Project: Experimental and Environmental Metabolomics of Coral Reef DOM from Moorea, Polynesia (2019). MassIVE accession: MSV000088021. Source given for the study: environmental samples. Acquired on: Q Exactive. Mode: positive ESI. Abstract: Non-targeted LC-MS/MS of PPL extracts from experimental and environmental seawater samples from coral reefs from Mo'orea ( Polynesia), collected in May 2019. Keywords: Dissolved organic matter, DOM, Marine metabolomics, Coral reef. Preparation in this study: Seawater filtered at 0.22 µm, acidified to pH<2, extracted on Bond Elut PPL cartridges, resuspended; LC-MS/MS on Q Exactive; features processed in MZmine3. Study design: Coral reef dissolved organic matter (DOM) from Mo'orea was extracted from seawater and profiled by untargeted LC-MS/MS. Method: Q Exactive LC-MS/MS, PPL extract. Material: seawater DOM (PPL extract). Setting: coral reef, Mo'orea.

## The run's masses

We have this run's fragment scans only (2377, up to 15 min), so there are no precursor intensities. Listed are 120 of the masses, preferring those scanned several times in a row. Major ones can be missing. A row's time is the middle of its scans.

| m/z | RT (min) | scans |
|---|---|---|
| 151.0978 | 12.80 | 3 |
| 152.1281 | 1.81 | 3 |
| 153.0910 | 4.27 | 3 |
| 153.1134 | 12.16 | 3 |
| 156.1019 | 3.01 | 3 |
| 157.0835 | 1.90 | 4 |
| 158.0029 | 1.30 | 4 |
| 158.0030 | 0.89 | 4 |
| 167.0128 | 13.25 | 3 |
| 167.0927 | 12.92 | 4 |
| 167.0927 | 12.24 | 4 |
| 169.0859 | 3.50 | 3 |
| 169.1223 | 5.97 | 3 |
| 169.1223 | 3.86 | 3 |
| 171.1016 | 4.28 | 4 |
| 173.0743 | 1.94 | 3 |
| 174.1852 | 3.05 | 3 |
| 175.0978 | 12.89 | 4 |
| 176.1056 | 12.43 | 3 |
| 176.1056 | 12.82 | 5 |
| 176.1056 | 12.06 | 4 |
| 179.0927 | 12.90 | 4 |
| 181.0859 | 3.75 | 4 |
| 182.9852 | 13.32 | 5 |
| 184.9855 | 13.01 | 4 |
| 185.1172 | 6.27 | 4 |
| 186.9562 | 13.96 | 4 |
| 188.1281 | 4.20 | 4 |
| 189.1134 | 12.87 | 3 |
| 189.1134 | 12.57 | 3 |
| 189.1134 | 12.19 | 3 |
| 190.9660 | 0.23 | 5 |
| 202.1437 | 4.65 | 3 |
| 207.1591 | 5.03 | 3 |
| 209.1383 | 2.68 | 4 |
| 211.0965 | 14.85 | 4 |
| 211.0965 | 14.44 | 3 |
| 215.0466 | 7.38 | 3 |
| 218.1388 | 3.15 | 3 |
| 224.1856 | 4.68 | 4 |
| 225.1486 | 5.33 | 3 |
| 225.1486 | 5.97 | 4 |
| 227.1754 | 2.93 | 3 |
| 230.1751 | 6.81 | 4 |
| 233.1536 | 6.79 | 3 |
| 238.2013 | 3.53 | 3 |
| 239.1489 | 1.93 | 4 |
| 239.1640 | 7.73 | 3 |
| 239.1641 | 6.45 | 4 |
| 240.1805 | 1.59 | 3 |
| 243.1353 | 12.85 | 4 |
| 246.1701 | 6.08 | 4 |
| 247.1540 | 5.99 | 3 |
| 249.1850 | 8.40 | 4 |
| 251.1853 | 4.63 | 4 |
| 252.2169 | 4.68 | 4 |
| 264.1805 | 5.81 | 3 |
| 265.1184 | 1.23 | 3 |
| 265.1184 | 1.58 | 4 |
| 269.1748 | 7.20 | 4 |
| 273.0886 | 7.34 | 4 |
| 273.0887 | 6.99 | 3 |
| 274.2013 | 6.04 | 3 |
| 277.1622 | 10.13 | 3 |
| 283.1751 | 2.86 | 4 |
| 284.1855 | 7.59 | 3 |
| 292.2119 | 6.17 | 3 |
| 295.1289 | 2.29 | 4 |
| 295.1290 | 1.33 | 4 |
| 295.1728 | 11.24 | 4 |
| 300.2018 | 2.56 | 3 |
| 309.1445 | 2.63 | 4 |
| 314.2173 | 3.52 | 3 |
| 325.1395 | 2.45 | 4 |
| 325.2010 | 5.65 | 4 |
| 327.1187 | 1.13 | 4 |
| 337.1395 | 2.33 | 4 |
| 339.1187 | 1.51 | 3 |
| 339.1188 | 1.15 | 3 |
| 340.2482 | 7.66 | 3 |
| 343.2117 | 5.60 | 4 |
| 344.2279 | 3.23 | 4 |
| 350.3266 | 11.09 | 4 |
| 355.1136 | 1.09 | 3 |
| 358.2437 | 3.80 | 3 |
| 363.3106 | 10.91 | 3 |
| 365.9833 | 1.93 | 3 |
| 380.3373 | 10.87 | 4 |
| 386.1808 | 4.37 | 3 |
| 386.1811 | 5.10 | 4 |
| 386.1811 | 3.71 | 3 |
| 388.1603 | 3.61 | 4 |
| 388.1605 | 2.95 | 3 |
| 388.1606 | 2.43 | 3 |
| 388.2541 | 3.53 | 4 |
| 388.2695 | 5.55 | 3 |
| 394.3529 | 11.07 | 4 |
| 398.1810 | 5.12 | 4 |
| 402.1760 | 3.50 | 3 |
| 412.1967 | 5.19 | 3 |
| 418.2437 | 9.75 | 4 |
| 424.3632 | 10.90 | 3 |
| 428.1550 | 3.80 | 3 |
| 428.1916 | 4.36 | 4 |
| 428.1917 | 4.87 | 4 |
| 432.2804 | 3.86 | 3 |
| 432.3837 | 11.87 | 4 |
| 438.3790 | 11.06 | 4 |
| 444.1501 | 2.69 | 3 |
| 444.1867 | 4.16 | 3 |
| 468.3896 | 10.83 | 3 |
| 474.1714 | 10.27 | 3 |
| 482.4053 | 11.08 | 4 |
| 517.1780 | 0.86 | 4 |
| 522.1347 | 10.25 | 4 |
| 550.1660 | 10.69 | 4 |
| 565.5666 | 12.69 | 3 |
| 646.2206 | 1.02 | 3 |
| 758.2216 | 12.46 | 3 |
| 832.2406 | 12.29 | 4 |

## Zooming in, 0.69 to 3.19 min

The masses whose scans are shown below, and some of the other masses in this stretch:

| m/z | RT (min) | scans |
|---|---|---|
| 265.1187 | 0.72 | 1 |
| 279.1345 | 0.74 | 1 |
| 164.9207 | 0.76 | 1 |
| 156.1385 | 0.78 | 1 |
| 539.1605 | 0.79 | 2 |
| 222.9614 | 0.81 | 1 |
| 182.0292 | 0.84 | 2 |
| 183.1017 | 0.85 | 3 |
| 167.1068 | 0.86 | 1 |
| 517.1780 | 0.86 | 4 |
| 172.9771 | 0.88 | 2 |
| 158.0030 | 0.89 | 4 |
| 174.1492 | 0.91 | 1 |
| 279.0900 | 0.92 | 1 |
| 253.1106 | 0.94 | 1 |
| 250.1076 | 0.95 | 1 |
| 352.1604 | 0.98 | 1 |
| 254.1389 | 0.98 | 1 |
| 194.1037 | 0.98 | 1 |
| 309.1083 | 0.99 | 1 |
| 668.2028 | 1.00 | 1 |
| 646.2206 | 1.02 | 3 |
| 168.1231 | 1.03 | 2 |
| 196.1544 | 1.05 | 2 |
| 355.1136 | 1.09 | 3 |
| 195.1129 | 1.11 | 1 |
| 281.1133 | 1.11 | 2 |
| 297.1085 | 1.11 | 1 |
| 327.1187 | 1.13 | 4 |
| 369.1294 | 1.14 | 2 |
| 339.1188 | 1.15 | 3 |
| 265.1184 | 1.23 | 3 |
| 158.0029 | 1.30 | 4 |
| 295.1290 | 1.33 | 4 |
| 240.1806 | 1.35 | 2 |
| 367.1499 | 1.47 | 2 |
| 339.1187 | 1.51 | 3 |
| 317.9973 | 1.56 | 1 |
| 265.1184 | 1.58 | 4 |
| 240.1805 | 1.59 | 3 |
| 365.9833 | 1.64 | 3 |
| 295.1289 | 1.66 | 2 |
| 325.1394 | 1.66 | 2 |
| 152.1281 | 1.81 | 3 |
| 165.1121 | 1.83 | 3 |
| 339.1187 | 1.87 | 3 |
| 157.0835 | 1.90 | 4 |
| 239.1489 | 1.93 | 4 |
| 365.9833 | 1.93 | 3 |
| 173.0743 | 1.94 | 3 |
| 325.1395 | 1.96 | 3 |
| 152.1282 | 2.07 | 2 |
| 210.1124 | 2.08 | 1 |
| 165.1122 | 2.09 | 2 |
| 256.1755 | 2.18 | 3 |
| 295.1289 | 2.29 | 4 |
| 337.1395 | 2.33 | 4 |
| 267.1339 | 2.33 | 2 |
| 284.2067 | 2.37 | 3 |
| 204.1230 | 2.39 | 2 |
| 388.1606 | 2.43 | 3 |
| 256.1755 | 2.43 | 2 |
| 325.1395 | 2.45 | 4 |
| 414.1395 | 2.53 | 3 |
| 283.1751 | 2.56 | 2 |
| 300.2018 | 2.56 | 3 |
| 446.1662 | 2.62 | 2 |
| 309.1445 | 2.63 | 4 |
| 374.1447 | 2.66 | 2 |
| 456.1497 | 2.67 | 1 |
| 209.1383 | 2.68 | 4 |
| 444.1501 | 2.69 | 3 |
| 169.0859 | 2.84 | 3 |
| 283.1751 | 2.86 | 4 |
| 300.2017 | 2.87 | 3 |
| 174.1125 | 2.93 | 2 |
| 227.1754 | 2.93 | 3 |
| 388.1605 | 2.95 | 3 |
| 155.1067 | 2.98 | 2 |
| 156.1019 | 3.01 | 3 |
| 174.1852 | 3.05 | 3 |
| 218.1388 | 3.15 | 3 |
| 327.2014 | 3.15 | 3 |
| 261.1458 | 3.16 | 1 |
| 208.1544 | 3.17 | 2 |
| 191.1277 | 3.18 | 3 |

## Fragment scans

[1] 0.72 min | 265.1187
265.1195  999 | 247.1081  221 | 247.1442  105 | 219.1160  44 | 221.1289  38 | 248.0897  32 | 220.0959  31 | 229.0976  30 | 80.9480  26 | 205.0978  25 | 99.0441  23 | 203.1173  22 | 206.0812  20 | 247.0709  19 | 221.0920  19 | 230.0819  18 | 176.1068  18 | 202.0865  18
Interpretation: Precursor loses H2O to 247.1081, 2 H2O to 229.0976, CO2 to 221.1289, C2H4O2 to 205.0978. Tentative composition C13H17N2O4+. Confidence 0.75.

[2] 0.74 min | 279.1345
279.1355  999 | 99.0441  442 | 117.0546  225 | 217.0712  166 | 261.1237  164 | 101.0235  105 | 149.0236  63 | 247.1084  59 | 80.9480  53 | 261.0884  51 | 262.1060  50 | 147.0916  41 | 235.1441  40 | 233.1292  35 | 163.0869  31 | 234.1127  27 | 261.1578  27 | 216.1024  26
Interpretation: Precursor loses H2O to 261.1237, CH4O to 247.1084. Tentative composition C14H19N2O4+. This scan alone may not settle the call. Confidence 0.61.

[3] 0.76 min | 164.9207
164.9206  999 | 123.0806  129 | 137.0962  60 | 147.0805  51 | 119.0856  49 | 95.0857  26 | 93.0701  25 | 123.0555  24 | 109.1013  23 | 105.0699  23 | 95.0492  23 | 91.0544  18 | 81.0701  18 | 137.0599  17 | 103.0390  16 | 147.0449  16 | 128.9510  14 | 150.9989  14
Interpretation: Formula: undetermined. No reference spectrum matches.

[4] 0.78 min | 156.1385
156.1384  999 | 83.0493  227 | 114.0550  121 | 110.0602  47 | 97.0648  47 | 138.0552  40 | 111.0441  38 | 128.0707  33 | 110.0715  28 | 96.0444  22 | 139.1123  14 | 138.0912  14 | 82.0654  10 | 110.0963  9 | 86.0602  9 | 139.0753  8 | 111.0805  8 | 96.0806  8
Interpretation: Precursor loses C3H9N to 97.0648. The ion is C9H18NO+.

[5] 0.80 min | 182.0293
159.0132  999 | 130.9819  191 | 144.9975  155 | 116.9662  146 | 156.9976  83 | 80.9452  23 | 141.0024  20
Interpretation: Reads as inorganic or metal-containing ion. This scan alone may not settle the call. Confidence 0.78.

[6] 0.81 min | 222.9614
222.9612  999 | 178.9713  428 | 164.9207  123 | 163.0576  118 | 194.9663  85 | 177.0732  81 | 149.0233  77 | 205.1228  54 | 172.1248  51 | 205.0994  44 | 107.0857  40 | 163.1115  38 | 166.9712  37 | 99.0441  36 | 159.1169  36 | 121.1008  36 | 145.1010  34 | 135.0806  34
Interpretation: Precursor loses CO to 194.9663, CO2 to 178.9713. Formula: undetermined. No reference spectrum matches.

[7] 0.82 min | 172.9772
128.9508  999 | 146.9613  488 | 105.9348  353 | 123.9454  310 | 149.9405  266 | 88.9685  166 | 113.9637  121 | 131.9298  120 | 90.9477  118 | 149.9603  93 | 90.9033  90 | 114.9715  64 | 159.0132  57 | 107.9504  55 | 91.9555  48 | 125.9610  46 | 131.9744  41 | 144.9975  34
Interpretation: Reads as inorganic or metal-containing ion. Confidence 0.80.

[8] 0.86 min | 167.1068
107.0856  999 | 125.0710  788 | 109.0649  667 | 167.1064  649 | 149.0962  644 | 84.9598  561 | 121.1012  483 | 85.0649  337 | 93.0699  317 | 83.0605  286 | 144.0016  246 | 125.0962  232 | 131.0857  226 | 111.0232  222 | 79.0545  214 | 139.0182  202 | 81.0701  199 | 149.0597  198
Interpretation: Precursor loses H2O to 149.0962, C2H2O to 125.0962, CH2O2 to 121.1012, C2H4O2 to 107.0856. Likely formula C10H14O2 ([M+H]+, ion C10H15O2+). Confidence 0.78.

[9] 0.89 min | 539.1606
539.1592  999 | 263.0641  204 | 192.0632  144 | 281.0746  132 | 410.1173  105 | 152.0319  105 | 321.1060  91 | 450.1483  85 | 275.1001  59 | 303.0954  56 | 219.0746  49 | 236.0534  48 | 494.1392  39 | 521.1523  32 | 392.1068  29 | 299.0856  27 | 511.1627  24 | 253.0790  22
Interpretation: Precursor loses CH3NO to 494.1392, C5H7NO3 to 410.1173. Tentative composition C20H28N4NaO12+. Confidence 0.66.

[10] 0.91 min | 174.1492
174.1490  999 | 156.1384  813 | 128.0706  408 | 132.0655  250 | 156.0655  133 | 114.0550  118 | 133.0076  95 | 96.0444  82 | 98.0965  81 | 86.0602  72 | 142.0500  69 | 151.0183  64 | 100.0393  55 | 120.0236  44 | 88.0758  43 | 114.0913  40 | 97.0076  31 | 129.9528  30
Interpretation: Precursor loses H2O to 156.1384. Likely formula C9H19NO2 ([M+H]+, ion C9H20NO2+).

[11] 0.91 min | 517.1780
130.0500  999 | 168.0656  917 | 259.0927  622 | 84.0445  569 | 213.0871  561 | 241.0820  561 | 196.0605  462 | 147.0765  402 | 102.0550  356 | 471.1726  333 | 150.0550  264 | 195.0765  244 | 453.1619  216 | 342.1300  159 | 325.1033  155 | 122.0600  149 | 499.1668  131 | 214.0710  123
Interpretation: Precursor loses H2O to 499.1668, CH2O2 to 471.1726, CH2O2 + H2O to 453.1619. Tentative composition C20H29N4O12+. Confidence 0.80.

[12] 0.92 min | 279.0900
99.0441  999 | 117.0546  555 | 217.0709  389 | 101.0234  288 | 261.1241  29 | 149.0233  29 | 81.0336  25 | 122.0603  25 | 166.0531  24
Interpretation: Fragments with one fitting formula: 117.0546 C5H9O3+, 101.0234 C4H5O3+, 99.0441 C5H7O2+. Ranked ion formulas (unconfirmed): C11H19O6S+, score 0.48. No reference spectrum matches.

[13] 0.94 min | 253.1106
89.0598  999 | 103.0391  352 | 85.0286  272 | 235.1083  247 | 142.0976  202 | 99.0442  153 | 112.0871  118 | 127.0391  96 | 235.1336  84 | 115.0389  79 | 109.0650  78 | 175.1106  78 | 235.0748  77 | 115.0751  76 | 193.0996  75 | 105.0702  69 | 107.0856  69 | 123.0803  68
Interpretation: Fragments with one fitting formula: 142.0976 C6H12N3O+, 112.0871 C5H10N3+, 109.0650 C7H9O+, 103.0391 C4H7O3+, 89.0598 C4H9O2+. Possible markers: 89.0598 (polyethylene glycol unit). Formula: undetermined. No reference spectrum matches.

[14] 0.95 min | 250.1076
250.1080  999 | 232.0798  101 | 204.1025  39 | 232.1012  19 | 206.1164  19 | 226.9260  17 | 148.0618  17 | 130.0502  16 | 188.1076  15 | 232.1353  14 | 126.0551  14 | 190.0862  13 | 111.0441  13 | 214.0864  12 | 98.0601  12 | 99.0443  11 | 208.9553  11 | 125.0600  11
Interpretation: Precursor loses 2 H2O to 214.0864, CH2O2 to 204.1025, C2H4O2 to 190.0862. Tentative composition C13H16NO4+.

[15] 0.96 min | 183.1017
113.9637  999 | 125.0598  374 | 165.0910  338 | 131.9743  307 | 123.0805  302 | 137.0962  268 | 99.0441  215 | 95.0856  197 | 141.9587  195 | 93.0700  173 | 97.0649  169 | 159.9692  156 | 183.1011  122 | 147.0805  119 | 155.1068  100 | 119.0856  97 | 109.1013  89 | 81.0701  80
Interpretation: Precursor loses H2O to 165.0910, 2 H2O to 147.0805, CH2O2 to 137.0962, C2H4O2 to 123.0805. Likely formula C10H14O3 ([M+H]+, ion C10H15O3+). Confidence 0.79.

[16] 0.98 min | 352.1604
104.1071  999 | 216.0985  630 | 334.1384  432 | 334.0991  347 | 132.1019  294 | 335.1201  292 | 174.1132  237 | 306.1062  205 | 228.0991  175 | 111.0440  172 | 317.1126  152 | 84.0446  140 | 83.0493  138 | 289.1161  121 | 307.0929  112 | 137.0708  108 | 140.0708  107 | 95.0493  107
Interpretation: Tentative composition C14H26NO9+. This scan alone may not settle the call. Confidence 0.75.

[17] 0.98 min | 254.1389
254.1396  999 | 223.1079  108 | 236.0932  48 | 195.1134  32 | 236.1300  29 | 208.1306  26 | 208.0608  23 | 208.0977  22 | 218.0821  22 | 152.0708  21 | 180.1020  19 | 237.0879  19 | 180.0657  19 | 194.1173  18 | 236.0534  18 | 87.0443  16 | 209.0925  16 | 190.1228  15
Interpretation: Precursor loses C2H6O to 208.0977, C2H4O2 to 194.1173, CH2O2 + H2O to 190.1228. The ion is C13H20NO4+. This ion alone may not settle the call.

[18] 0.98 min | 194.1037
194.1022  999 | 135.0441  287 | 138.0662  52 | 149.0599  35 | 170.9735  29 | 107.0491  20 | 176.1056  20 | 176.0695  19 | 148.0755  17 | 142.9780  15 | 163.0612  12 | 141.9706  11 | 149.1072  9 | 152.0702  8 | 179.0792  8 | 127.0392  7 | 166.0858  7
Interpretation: Fragments with one fitting formula: 138.0662 C6H8N3O+. Formula: undetermined. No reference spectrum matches.

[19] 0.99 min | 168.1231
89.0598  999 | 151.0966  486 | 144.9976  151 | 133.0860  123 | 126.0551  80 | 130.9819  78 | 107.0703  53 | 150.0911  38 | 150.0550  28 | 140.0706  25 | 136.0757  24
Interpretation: Precursor loses NH3 to 151.0966, H2O + NH3 to 133.0860. Likely Triethylene glycol, OCCOCCOCCO (C6H14O4, [M+NH4]+). Confidence 0.80. Likely class: Organooxygen compounds.
Possible structures for C6H14O4 [M+NH4]+ (probability):
- Triethylene glycol, OCCOCCOCCO (80%)
- not listed (20%)

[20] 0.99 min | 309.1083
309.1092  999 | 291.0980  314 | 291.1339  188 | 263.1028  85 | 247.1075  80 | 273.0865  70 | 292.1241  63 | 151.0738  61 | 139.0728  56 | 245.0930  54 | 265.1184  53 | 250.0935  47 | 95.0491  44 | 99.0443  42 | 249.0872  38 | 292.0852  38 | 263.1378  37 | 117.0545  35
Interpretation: Precursor loses H2O to 291.0980, 2 H2O to 273.0865, CH2O2 to 263.1028, CH2O2 + H2O to 245.0930. Likely formula C14H16N2O6 ([M+H]+, ion C14H17N2O6+). Confidence 0.87.
Possible structures for C14H16N2O6 [M+H]+ (probability):
- Indicaxanthin, O=C([O-])C1=CC(=CC=[N+]2CCCC2C(=O)O)CC(C(=O)O)N1 (10%)
- not listed (90%)

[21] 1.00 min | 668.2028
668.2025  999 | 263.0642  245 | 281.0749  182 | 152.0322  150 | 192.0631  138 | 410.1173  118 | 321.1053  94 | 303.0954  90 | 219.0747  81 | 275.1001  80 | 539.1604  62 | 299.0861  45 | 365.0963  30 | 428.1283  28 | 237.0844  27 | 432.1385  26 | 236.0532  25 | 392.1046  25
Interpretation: Precursor loses C5H7NO3 to 539.1604. Likely formula C25H35N5O15 ([M+Na]+, ion C25H35N5NaO15+). Confidence 0.89. Likely class: Carboxylic acids and derivatives. This ion alone may not settle the call.

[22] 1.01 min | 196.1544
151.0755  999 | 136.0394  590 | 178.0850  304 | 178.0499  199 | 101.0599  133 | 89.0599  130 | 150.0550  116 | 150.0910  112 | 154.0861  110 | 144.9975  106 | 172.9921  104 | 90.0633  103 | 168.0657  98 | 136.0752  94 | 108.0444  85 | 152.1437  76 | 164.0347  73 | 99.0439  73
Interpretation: Tentative composition C8H22NO4+. This scan alone may not settle the call.

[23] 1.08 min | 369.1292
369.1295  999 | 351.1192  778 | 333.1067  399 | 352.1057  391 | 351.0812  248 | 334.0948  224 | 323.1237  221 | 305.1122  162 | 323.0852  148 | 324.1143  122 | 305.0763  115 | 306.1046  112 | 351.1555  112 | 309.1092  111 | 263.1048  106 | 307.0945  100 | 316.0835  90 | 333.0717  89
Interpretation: Precursor loses H2O to 351.1192, CH2O2 to 323.1237, C2H4O2 to 309.1092, CH2O2 + H2O to 305.1122. The ion is C16H21N2O8+. This scan alone may not settle the call.

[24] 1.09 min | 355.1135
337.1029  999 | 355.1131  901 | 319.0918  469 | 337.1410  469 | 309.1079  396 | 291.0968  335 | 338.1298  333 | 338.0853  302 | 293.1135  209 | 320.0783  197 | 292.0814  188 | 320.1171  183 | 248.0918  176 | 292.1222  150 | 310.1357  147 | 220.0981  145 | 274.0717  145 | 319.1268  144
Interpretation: Precursor loses H2O to 337.1029, 2 H2O to 319.0918, CH2O2 to 309.1079, CH2O2 + H2O to 291.0968. Likely formula C15H18N2O8 ([M+H]+, ion C15H19N2O8+). Confidence 0.86.

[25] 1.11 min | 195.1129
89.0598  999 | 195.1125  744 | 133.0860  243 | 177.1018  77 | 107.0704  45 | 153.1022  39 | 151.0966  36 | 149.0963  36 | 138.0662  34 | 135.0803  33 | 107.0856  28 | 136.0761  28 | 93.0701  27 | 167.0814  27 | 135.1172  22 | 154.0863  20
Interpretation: Likely formula C10H14N2O2 ([M+H]+, ion C10H15N2O2+). Confidence 0.79.
Possible structures for C10H14N2O2 [M+H]+ (probability):
- O=C1C2CCCN2C(=O)C2CCCN12 (11%)
- Laccarin, CC(O)=C1C(O)=NC2C1=NCCC2C (4%)
- not listed (85%)

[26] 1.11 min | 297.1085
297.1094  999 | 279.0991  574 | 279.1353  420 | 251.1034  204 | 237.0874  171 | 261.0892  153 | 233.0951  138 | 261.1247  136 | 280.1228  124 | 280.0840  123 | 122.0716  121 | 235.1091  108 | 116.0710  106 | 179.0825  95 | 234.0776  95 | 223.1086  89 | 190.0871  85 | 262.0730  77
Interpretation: Precursor loses H2O to 279.0991, CH2O2 to 251.1034, C2H4O2 to 237.0874, C2H2O3 to 223.1086. The ion is C13H17N2O6+. This scan alone may not settle the call.

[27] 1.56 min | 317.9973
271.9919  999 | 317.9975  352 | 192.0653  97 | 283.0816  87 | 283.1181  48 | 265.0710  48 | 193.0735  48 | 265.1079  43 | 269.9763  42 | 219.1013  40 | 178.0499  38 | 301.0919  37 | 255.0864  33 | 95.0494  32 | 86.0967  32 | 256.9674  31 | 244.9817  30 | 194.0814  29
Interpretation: Likely formula C11H12BrNO5 ([M+H]+, ion C11H13BrNO5+). Confidence 0.98.

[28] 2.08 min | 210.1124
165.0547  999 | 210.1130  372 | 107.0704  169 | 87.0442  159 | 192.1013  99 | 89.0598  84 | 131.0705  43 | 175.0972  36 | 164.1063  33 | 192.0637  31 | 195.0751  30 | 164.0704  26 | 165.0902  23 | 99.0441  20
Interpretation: The ion is C11H16NO3+. Confidence 1.00.

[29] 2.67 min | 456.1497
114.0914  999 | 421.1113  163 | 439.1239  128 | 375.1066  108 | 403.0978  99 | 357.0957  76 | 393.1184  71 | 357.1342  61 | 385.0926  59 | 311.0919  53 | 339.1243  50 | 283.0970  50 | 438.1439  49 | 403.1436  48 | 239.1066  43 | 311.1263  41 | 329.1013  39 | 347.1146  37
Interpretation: The ion is C20H26NO11+. Confidence 0.91.

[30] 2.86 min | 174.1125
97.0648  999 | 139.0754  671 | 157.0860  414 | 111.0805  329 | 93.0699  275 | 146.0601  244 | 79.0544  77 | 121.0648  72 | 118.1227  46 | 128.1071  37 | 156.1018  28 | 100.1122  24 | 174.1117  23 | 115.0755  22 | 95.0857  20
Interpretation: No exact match. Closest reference: gamma-Octanolactone, CCCCC1CCC(=O)O1 ([M+NH4]+ 160.1332), shifted by +13.9793 (+O -H2). That gives C8H12O3 ([M+NH4]+). The scaffold is a hypothesis.

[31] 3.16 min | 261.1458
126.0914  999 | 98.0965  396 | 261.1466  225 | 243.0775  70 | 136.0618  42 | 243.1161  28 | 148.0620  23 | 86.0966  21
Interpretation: Fragments with one fitting formula: 126.0914 C7H12NO+, 98.0965 C6H12N+. Formula: undetermined. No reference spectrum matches.

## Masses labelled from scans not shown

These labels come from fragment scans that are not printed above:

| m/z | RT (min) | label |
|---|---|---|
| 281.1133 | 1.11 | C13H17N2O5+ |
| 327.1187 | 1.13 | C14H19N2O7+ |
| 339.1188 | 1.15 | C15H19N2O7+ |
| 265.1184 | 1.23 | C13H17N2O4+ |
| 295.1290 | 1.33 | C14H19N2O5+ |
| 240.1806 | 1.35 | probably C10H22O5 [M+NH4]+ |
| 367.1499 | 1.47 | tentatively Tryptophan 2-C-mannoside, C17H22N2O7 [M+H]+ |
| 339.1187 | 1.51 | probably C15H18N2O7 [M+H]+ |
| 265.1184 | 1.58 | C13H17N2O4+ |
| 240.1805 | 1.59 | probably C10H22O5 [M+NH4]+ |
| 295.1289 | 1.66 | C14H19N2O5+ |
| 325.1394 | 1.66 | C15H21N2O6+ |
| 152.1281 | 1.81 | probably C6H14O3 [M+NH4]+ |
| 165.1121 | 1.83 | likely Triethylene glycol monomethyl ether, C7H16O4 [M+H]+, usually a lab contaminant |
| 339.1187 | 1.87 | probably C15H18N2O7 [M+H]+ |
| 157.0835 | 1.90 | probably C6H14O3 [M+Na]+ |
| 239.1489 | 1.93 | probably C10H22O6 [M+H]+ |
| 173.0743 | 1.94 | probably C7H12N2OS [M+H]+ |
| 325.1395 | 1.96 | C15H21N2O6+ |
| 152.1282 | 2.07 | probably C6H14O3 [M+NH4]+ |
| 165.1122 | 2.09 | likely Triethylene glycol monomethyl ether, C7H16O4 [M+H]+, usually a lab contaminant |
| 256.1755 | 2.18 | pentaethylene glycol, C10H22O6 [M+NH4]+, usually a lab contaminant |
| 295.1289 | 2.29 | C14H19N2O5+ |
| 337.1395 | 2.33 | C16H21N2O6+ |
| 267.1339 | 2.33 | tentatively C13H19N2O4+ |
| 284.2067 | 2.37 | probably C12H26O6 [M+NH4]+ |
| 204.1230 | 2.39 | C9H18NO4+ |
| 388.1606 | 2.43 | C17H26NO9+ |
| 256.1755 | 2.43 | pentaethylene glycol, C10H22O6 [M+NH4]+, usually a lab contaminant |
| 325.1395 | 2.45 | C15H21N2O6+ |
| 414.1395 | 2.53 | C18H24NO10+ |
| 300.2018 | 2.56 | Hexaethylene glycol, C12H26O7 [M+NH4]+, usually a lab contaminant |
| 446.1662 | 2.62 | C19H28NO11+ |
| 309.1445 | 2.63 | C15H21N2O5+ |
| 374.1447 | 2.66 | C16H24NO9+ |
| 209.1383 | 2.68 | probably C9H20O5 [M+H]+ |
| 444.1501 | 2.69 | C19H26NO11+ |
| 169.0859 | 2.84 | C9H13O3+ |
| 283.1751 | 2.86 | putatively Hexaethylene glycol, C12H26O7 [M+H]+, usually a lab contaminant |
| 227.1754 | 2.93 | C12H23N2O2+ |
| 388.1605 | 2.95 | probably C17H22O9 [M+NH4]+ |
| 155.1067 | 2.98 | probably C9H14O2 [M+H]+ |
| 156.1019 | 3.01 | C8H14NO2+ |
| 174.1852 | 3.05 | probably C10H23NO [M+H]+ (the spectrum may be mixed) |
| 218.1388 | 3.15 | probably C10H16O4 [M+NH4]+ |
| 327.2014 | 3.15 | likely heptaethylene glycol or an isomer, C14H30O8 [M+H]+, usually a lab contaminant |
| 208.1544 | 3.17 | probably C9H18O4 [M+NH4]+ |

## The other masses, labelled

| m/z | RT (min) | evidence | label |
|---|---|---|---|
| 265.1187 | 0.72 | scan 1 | tentatively C13H17N2O4+ |
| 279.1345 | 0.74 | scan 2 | tentatively C14H19N2O4+ |
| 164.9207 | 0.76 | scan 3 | unlabelled |
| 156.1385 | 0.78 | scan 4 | probably C9H18NO+ |
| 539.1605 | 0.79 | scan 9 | tentatively C20H28N4NaO12+ |
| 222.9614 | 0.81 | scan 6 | unlabelled |
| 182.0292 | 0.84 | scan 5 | probably an inorganic or metal-containing ion |
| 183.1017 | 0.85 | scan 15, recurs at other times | probably C10H14O3 [M+H]+ (perhaps background, or a peak's tail) |
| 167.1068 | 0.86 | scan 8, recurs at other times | probably C10H14O2 [M+H]+ (perhaps background, or a peak's tail) |
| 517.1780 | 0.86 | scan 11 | tentatively C20H29N4O12+ |
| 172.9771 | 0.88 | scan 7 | probably an inorganic or metal-containing ion |
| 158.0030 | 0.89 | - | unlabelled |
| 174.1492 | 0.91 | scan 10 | probably C9H19NO2 [M+H]+ |
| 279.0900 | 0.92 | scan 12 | unlabelled |
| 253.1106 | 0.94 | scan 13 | unlabelled |
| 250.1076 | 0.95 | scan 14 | tentatively C13H16NO4+ |
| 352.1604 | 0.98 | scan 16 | tentatively C14H26NO9+ |
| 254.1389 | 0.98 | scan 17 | probably C13H20NO4+ |
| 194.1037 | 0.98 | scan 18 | unlabelled |
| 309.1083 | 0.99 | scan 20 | probably C14H16N2O6 [M+H]+ |
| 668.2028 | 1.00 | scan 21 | probably C25H35N5O15 [M+Na]+ |
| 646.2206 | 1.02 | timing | probably [M+H]+ of the molecule that gives 668.2028 (C25H35N5O15) |
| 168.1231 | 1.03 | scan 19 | likely Triethylene glycol, C6H14O4 [M+NH4]+, usually a lab contaminant |
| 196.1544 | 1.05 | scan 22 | tentatively C8H22NO4+ |
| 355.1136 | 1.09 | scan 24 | probably C15H18N2O8 [M+H]+ |
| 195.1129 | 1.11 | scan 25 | probably C10H14N2O2 [M+H]+ |
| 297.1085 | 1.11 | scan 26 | probably C13H17N2O6+ |
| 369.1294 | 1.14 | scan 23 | probably C16H21N2O8+ |
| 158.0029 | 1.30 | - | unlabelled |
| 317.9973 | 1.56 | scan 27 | probably C11H12BrNO5 [M+H]+ |
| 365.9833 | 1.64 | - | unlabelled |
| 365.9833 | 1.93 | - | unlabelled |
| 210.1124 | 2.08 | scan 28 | C11H16NO3+ |
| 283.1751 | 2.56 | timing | probably [M+H]+ of the molecule that gives 300.2018 (Hexaethylene glycol), usually a lab contaminant |
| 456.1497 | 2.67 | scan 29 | C20H26NO11+ |
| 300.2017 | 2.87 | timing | probably [M+NH4]+ of the molecule that gives 283.1751 (putatively Hexaethylene glycol), usually a lab contaminant |
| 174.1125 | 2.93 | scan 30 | probably C8H12O3 [M+NH4]+ |
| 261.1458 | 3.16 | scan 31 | unlabelled |
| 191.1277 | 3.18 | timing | probably [M+H]+ of the molecule that gives 208.1544 (C9H18O4) |

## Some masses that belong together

- At 1.00 min, 2 masses probably come from one molecule, C25H35N5O15: 668.2028 [M+Na]+ and 646.2206 [M+H]+.
- At 2.56 min, 2 masses probably come from one molecule, Hexaethylene glycol (C12H26O7), usually a lab contaminant: 300.2018 [M+NH4]+ and 283.1751 [M+H]+.
- At 2.86 min, 2 masses probably come from one molecule, putatively Hexaethylene glycol (C12H26O7), usually a lab contaminant: 283.1751 [M+H]+ and 300.2017 [M+NH4]+.
- At 3.17 min, 2 masses probably come from one molecule, C9H18O4: 208.1544 [M+NH4]+ and 191.1277 [M+H]+.